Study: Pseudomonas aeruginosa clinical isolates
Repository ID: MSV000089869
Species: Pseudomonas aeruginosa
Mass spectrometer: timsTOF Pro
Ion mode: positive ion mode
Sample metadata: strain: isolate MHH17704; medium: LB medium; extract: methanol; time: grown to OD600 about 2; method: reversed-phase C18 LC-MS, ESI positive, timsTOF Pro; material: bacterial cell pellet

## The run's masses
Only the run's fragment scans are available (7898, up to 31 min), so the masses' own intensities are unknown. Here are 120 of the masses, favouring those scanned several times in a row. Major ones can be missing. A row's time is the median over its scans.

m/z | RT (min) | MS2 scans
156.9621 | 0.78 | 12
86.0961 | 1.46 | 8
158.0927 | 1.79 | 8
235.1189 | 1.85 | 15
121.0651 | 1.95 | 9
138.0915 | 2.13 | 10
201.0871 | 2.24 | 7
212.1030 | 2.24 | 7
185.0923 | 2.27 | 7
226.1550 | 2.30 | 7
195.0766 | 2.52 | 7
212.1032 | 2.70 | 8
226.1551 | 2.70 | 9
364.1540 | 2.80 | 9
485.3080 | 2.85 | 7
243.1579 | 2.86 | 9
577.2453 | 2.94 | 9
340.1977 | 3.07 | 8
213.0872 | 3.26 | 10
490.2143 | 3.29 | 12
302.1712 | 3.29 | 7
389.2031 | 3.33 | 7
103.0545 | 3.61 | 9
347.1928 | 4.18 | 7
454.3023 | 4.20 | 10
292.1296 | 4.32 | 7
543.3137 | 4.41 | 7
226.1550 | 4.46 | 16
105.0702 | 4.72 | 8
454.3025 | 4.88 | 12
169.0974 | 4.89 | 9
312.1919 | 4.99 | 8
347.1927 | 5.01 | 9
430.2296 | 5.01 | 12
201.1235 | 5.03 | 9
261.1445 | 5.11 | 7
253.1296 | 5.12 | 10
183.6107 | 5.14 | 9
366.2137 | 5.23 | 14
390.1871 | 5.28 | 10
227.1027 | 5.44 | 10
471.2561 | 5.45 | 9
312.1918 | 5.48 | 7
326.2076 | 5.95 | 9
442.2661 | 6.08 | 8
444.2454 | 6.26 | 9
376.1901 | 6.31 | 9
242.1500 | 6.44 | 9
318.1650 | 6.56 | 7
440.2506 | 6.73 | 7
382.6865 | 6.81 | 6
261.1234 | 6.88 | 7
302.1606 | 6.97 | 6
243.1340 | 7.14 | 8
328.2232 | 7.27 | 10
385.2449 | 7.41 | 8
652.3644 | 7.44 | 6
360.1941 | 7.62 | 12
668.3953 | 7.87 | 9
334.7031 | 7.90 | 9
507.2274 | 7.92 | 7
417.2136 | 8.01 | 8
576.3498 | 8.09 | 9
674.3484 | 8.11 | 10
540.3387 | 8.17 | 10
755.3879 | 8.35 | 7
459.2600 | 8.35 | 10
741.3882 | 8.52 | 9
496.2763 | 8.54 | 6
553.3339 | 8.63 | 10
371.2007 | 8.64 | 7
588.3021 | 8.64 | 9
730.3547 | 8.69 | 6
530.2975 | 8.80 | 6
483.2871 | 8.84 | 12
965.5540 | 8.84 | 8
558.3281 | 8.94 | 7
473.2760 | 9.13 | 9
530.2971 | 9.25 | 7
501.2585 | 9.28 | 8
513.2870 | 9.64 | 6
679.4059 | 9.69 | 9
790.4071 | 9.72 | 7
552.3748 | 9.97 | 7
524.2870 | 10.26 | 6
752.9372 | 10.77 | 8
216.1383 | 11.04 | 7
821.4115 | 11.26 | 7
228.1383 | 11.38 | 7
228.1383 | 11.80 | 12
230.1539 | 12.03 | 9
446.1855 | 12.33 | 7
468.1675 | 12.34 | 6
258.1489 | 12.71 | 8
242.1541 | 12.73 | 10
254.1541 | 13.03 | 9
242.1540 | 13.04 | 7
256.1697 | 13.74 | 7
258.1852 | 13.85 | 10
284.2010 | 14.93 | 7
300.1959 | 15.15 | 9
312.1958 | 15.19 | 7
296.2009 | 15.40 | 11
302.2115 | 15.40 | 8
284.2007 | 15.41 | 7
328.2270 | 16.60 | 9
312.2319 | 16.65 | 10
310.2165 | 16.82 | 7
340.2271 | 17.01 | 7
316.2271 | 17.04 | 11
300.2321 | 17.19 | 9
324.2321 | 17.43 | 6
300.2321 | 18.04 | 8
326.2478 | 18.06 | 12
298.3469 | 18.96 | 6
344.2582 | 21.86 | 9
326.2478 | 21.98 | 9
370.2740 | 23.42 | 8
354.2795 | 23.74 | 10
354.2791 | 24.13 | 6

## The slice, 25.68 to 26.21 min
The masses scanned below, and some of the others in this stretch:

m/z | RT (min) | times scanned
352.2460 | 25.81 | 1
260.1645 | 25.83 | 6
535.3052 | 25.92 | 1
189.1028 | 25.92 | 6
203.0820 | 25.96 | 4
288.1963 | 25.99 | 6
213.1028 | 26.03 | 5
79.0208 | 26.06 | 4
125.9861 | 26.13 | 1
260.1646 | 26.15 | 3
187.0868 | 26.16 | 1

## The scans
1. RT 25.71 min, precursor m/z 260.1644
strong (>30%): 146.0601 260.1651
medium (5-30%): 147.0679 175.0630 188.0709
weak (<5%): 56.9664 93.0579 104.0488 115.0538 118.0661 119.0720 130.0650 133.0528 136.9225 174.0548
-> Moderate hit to 2-heptyl-3-hydroxy-4(1H)-Quinolone, CCCCCCCc1[nH]c2ccccc2c(=O)c1O; C16H21NO2 as [M+H]+. The formula is firmer than the structure.
Peaks: m/z 104.0488 C7H6N+; m/z 115.0538 C9H7+; m/z 118.0661 C8H8N+; m/z 130.0650 C9H8N+; m/z 146.0601 C9H8NO+; m/z 147.0679 C9H9NO+•; m/z 174.0548 C10H8NO2+; m/z 175.0630 C10H9NO2+•; m/z 188.0709 C11H10NO2+; m/z 260.1651 C16H22NO2+ precursor

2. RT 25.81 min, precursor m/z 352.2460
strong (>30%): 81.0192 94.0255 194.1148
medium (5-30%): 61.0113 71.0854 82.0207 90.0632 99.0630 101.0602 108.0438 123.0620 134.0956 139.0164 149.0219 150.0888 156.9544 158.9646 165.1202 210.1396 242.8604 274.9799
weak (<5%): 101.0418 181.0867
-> C18H35NNaO4+; most likely C18H35NO4 as [M+Na]+. No structure assigned.
Peaks: m/z 71.0854 C5H11+; m/z 94.0255 C3H5NNaO+; m/z 101.0602 C5H9O2+; m/z 108.0438 C6H6NO+; m/z 134.0956 C9H12N+; m/z 150.0888 C7H13NNaO+; m/z 181.0867 C10H13O3+; m/z 194.1148 C9H17NNaO2+
Structure candidates for C18H35NO4 [M+Na]+, most likely first: CCCCCCCCC1OOC(CCCCCCCC(N)=O)O1 (in silico): 0.19; none of these: 0.81

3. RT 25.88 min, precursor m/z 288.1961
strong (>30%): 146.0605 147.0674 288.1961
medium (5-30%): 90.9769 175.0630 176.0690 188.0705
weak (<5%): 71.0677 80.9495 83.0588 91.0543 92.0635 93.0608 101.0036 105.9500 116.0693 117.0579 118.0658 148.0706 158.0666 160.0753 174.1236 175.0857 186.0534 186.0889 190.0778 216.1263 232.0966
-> The ion is C18H26NO2+. Class: Quinolines and derivatives.
Peaks: m/z 91.0543 C7H7+; m/z 118.0658 C8H8N+; m/z 146.0605 C9H8NO+; m/z 147.0674 C9H9NO+•; m/z 160.0753 C10H10NO+; m/z 175.0630 C10H9NO2+•; m/z 188.0705 C11H10NO2+; m/z 288.1961 C18H26NO2+ precursor

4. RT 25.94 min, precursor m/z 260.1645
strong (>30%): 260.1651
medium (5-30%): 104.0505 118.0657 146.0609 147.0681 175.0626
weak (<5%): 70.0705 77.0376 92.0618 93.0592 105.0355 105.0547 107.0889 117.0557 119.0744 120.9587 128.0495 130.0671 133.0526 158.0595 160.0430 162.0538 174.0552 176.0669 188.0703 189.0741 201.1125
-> Tentatively 2-heptyl-3-hydroxy-4(1H)-Quinolone, CCCCCCCc1nc2ccccc2c(O)c1O (C16H21NO2, [M+H]+). Class: Quinolines and derivatives.
Peaks: m/z 104.0505 C7H6N+; m/z 118.0657 C8H8N+; m/z 128.0495 C9H6N+; m/z 133.0526 C8H7NO+•; m/z 146.0609 C9H8NO+; m/z 147.0681 C9H9NO+•; m/z 158.0595 C10H8NO+; m/z 174.0552 C10H8NO2+; m/z 175.0626 C10H9NO2+•; m/z 188.0703 C11H10NO2+; m/z 260.1651 C16H22NO2+ precursor
Structure candidates for C16H21NO2 [M+H]+, most likely first: 2-heptyl-3-hydroxy-4(1H)-Quinolone, CCCCCCCc1nc2ccccc2c(O)c1O: 0.69; none of these: 0.31

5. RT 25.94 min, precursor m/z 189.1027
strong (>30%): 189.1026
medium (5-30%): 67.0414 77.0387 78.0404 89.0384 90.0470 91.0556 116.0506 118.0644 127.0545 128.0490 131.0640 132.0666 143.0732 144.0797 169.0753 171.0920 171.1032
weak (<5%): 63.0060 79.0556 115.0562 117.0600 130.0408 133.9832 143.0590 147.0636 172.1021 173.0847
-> Tentative composition C11H13N2O+.
Peaks: m/z 77.0387 C6H5+; m/z 89.0384 C7H5+; m/z 90.0470 C7H6+•; m/z 116.0506 C8H6N+; m/z 118.0644 C8H8N+; m/z 127.0545 C10H7+; m/z 128.0490 C9H6N+; m/z 130.0408 C9H6O+•; m/z 143.0732 C10H9N+•; m/z 171.0920 C11H11N2+; m/z 173.0847 C11H11NO+•; m/z 189.1026 C11H13N2O+ precursor

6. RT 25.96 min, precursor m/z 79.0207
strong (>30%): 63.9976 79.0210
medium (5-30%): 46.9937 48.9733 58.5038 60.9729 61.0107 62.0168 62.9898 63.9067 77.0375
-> Likely Dimethyl sulfoxide, C[S+](C)[O-] (C2H6OS, [M+H]+).
Peaks: m/z 61.0107 C2H5S+; m/z 62.9898 CH3OS+; m/z 79.0210 C2H7OS+ precursor
Structure candidates for C2H6OS [M+H]+, most likely first: Dimethyl sulfoxide, C[S+](C)[O-]: 0.77; none of these: 0.23

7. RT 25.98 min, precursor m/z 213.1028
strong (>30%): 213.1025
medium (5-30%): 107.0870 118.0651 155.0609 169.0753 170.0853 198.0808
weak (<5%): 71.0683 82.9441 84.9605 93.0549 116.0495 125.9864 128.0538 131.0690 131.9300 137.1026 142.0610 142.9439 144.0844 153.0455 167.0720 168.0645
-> C13H13N2O+; most likely C13H12N2O as [M+H]+. No structure assigned.

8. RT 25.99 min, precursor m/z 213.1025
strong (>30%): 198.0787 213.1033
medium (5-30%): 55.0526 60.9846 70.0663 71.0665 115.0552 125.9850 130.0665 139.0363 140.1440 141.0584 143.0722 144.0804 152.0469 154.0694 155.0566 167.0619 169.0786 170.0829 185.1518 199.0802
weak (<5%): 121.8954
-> Tentatively Harmine, COc1ccc2c(c1)[nH]c1c(C)nccc12 or a related isomer (C13H12N2O, [M+H]+).

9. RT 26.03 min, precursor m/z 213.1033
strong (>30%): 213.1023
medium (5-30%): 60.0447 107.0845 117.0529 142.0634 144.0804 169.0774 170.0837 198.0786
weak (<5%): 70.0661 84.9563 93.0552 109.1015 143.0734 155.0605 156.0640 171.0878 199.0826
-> Fragments with one fitting formula: 144.0804 C10H10N+, 109.1015 C8H13+, 60.0447 C2H6NO+.

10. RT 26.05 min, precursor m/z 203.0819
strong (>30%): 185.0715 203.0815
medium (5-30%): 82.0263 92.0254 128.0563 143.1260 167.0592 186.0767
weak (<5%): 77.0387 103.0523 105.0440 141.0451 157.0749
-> Likely Vasicinone, O=c1c2ccccc2nc2n1CCC2O (C11H10N2O2, [M+H]+). Class: Diazanaphthalenes. This scan alone may not settle the call.
Peaks: m/z 77.0387 C6H5+ phenyl; m/z 105.0440 C6H5N2+; m/z 141.0451 C9H5N2+; m/z 185.0715 C11H9N2O+; m/z 203.0815 C11H11N2O2+ precursor
Structure candidates for C11H10N2O2 [M+H]+, most likely first: Vasicinone, O=c1c2ccccc2nc2n1CCC2O: 0.83; none of these: 0.17

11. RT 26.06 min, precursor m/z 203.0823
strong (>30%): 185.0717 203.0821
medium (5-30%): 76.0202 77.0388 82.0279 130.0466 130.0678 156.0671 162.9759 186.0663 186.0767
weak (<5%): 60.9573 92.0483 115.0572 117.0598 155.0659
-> Likely Vasicinone, O=c1c2ccccc2nc2n1CCC2O (C11H10N2O2, [M+H]+). Class: Diazanaphthalenes. This scan alone may not settle the call.
Peaks: m/z 77.0388 C6H5+ phenyl; m/z 82.0279 C4H4NO+; m/z 185.0717 C11H9N2O+; m/z 203.0821 C11H11N2O2+ precursor
Structure candidates for C11H10N2O2 [M+H]+, most likely first: Vasicinone, O=c1c2ccccc2nc2n1CCC2O: 0.82; none of these: 0.18

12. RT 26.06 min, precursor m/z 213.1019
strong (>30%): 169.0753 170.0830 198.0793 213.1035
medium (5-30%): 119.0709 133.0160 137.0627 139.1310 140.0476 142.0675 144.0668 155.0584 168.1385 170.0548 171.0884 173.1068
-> The ion is C13H13N2O+. This scan alone may not settle the call.

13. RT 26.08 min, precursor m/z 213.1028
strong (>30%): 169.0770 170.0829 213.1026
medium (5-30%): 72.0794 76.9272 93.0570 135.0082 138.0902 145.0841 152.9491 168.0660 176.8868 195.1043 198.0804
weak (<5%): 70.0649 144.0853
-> The ion is C13H13N2O+. This scan alone may not settle the call.

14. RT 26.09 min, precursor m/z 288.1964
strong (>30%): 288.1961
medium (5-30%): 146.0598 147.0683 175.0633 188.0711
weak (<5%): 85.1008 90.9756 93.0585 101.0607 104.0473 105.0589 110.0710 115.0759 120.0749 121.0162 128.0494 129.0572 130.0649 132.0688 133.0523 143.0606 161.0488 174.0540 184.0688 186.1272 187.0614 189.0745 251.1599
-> The ion is C18H26NO2+.
Peaks: m/z 85.1008 C6H13+; m/z 101.0607 C5H9O2+; m/z 115.0759 C6H11O2+; m/z 128.0494 C9H6N+; m/z 130.0649 C9H8N+; m/z 146.0598 C9H8NO+; m/z 147.0683 C9H9NO+•; m/z 175.0633 C10H9NO2+•; m/z 186.1272 C13H16N+; m/z 188.0711 C11H10NO2+; m/z 288.1961 C18H26NO2+ precursor

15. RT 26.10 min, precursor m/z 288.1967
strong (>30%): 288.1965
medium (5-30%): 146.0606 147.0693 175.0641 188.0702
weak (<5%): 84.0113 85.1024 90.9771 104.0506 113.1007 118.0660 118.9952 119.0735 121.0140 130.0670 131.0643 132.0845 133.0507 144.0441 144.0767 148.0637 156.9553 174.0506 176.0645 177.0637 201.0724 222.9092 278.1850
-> Not annotated.

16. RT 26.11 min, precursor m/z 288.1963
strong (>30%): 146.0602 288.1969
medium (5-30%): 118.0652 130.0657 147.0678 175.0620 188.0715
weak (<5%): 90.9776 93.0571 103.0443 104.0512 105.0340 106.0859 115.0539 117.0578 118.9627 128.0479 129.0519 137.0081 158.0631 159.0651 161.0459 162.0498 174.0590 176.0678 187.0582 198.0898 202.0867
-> The ion is C18H26NO2+. Class: Quinolines and derivatives.
Peaks: m/z 105.0340 C7H5O+; m/z 106.0859 C4H12NO2+; m/z 115.0539 C9H7+; m/z 118.0652 C8H8N+; m/z 130.0657 C9H8N+; m/z 146.0602 C9H8NO+; m/z 147.0678 C9H9NO+•; m/z 188.0715 C11H10NO2+; m/z 202.0867 C12H12NO2+; m/z 288.1969 C18H26NO2+ precursor

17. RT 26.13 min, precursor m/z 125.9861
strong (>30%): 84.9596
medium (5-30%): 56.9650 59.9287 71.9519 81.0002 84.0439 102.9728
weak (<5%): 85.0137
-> Reads as calcium adduct ion (CaC3H4NO2+).

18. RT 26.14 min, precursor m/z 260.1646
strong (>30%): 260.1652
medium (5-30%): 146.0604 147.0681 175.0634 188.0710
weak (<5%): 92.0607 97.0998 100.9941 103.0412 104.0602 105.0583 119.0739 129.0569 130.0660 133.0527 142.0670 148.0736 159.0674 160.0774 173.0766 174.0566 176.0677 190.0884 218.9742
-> Tentatively 2-heptyl-3-hydroxy-4(1H)-Quinolone, CCCCCCCc1nc2ccccc2c(O)c1O (C16H21NO2, [M+H]+).
Peaks: m/z 119.0739 C8H9N+•; m/z 130.0660 C9H8N+; m/z 133.0527 C8H7NO+•; m/z 146.0604 C9H8NO+; m/z 147.0681 C9H9NO+•; m/z 175.0634 C10H9NO2+•; m/z 188.0710 C11H10NO2+; m/z 260.1652 C16H22NO2+ precursor
Structure candidates for C16H21NO2 [M+H]+, most likely first: 2-heptyl-3-hydroxy-4(1H)-Quinolone, CCCCCCCc1nc2ccccc2c(O)c1O: 0.69; none of these: 0.31

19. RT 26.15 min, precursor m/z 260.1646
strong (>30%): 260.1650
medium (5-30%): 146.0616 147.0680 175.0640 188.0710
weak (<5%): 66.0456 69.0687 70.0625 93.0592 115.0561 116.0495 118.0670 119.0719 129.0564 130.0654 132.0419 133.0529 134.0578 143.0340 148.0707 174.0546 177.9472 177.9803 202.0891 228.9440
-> Fragments with one fitting formula: 130.0654 C9H8N+, 116.0495 C8H6N+.

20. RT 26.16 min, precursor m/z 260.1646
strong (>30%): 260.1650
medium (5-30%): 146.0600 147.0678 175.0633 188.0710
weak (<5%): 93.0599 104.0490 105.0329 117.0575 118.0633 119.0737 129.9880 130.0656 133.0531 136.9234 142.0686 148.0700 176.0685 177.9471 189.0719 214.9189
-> Tentatively 2-heptyl-3-hydroxy-4(1H)-Quinolone, CCCCCCCc1nc2ccccc2c(O)c1O (C16H21NO2, [M+H]+). Class: Quinolines and derivatives.
Peaks: m/z 104.0490 C7H6N+; m/z 105.0329 C7H5O+; m/z 130.0656 C9H8N+; m/z 146.0600 C9H8NO+; m/z 147.0678 C9H9NO+•; m/z 175.0633 C10H9NO2+•; m/z 188.0710 C11H10NO2+; m/z 260.1650 C16H22NO2+ precursor
Structure candidates for C16H21NO2 [M+H]+, most likely first: 2-heptyl-3-hydroxy-4(1H)-Quinolone, CCCCCCCc1nc2ccccc2c(O)c1O: 0.69; none of these: 0.31

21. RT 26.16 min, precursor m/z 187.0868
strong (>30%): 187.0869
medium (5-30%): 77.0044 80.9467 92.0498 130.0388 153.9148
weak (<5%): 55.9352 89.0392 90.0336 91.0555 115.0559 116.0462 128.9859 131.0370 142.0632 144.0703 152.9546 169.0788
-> C11H11N2O+; most likely C11H10N2O as [M+H]+. No structure assigned.

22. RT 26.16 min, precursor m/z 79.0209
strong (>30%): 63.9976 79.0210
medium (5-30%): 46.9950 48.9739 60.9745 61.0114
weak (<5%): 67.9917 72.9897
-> Likely Dimethyl sulfoxide, C[S+](C)[O-] (C2H6OS, [M+H]+).
Peaks: m/z 46.9950 CH3S+; m/z 48.9739 HOS+; m/z 61.0114 C2H5S+; m/z 79.0210 C2H7OS+ precursor
Structure candidates for C2H6OS [M+H]+, most likely first: Dimethyl sulfoxide, C[S+](C)[O-]: 0.77; none of these: 0.23

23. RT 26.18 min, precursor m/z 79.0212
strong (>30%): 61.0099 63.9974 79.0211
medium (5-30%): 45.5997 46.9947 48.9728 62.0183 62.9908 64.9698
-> Likely Dimethyl sulfoxide, C[S+](C)[O-] (C2H6OS, [M+H]+).
Peaks: m/z 46.9947 CH3S+; m/z 61.0099 C2H5S+; m/z 62.9908 CH3OS+; m/z 79.0211 C2H7OS+ precursor
Structure candidates for C2H6OS [M+H]+, most likely first: Dimethyl sulfoxide, C[S+](C)[O-]: 0.78; none of these: 0.22

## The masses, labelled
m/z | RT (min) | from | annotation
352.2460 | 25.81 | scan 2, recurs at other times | probably C18H35NO4 [M+Na]+ (perhaps background, or a peak's tail)
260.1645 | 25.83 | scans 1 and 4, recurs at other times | tentatively 2-heptyl-3-hydroxy-4(1H)-Quinolone or an isomer, C16H21NO2 [M+H]+ (perhaps background, or a peak's tail)
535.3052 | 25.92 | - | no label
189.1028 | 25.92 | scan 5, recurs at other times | tentatively C11H13N2O+ (perhaps background, or a peak's tail)
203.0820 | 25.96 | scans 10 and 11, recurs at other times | likely Vasicinone, C11H10N2O2 [M+H]+ (perhaps background, or a peak's tail)
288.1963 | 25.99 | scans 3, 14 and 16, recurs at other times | C18H26NO2+ (perhaps background, or a peak's tail)
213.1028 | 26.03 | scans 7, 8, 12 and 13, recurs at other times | tentatively Harmine or an isomer, C13H12N2O [M+H]+ (perhaps background, or a peak's tail)
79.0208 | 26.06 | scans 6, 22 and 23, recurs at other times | likely Dimethyl sulfoxide, C2H6OS [M+H]+, usually a lab contaminant (perhaps background, or a peak's tail)
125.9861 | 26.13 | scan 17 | probably a calcium adduct ion
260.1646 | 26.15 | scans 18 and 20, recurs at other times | tentatively 2-heptyl-3-hydroxy-4(1H)-Quinolone, C16H21NO2 [M+H]+ (perhaps background, or a peak's tail)
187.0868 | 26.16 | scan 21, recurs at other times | probably C11H10N2O [M+H]+ (perhaps background, or a peak's tail)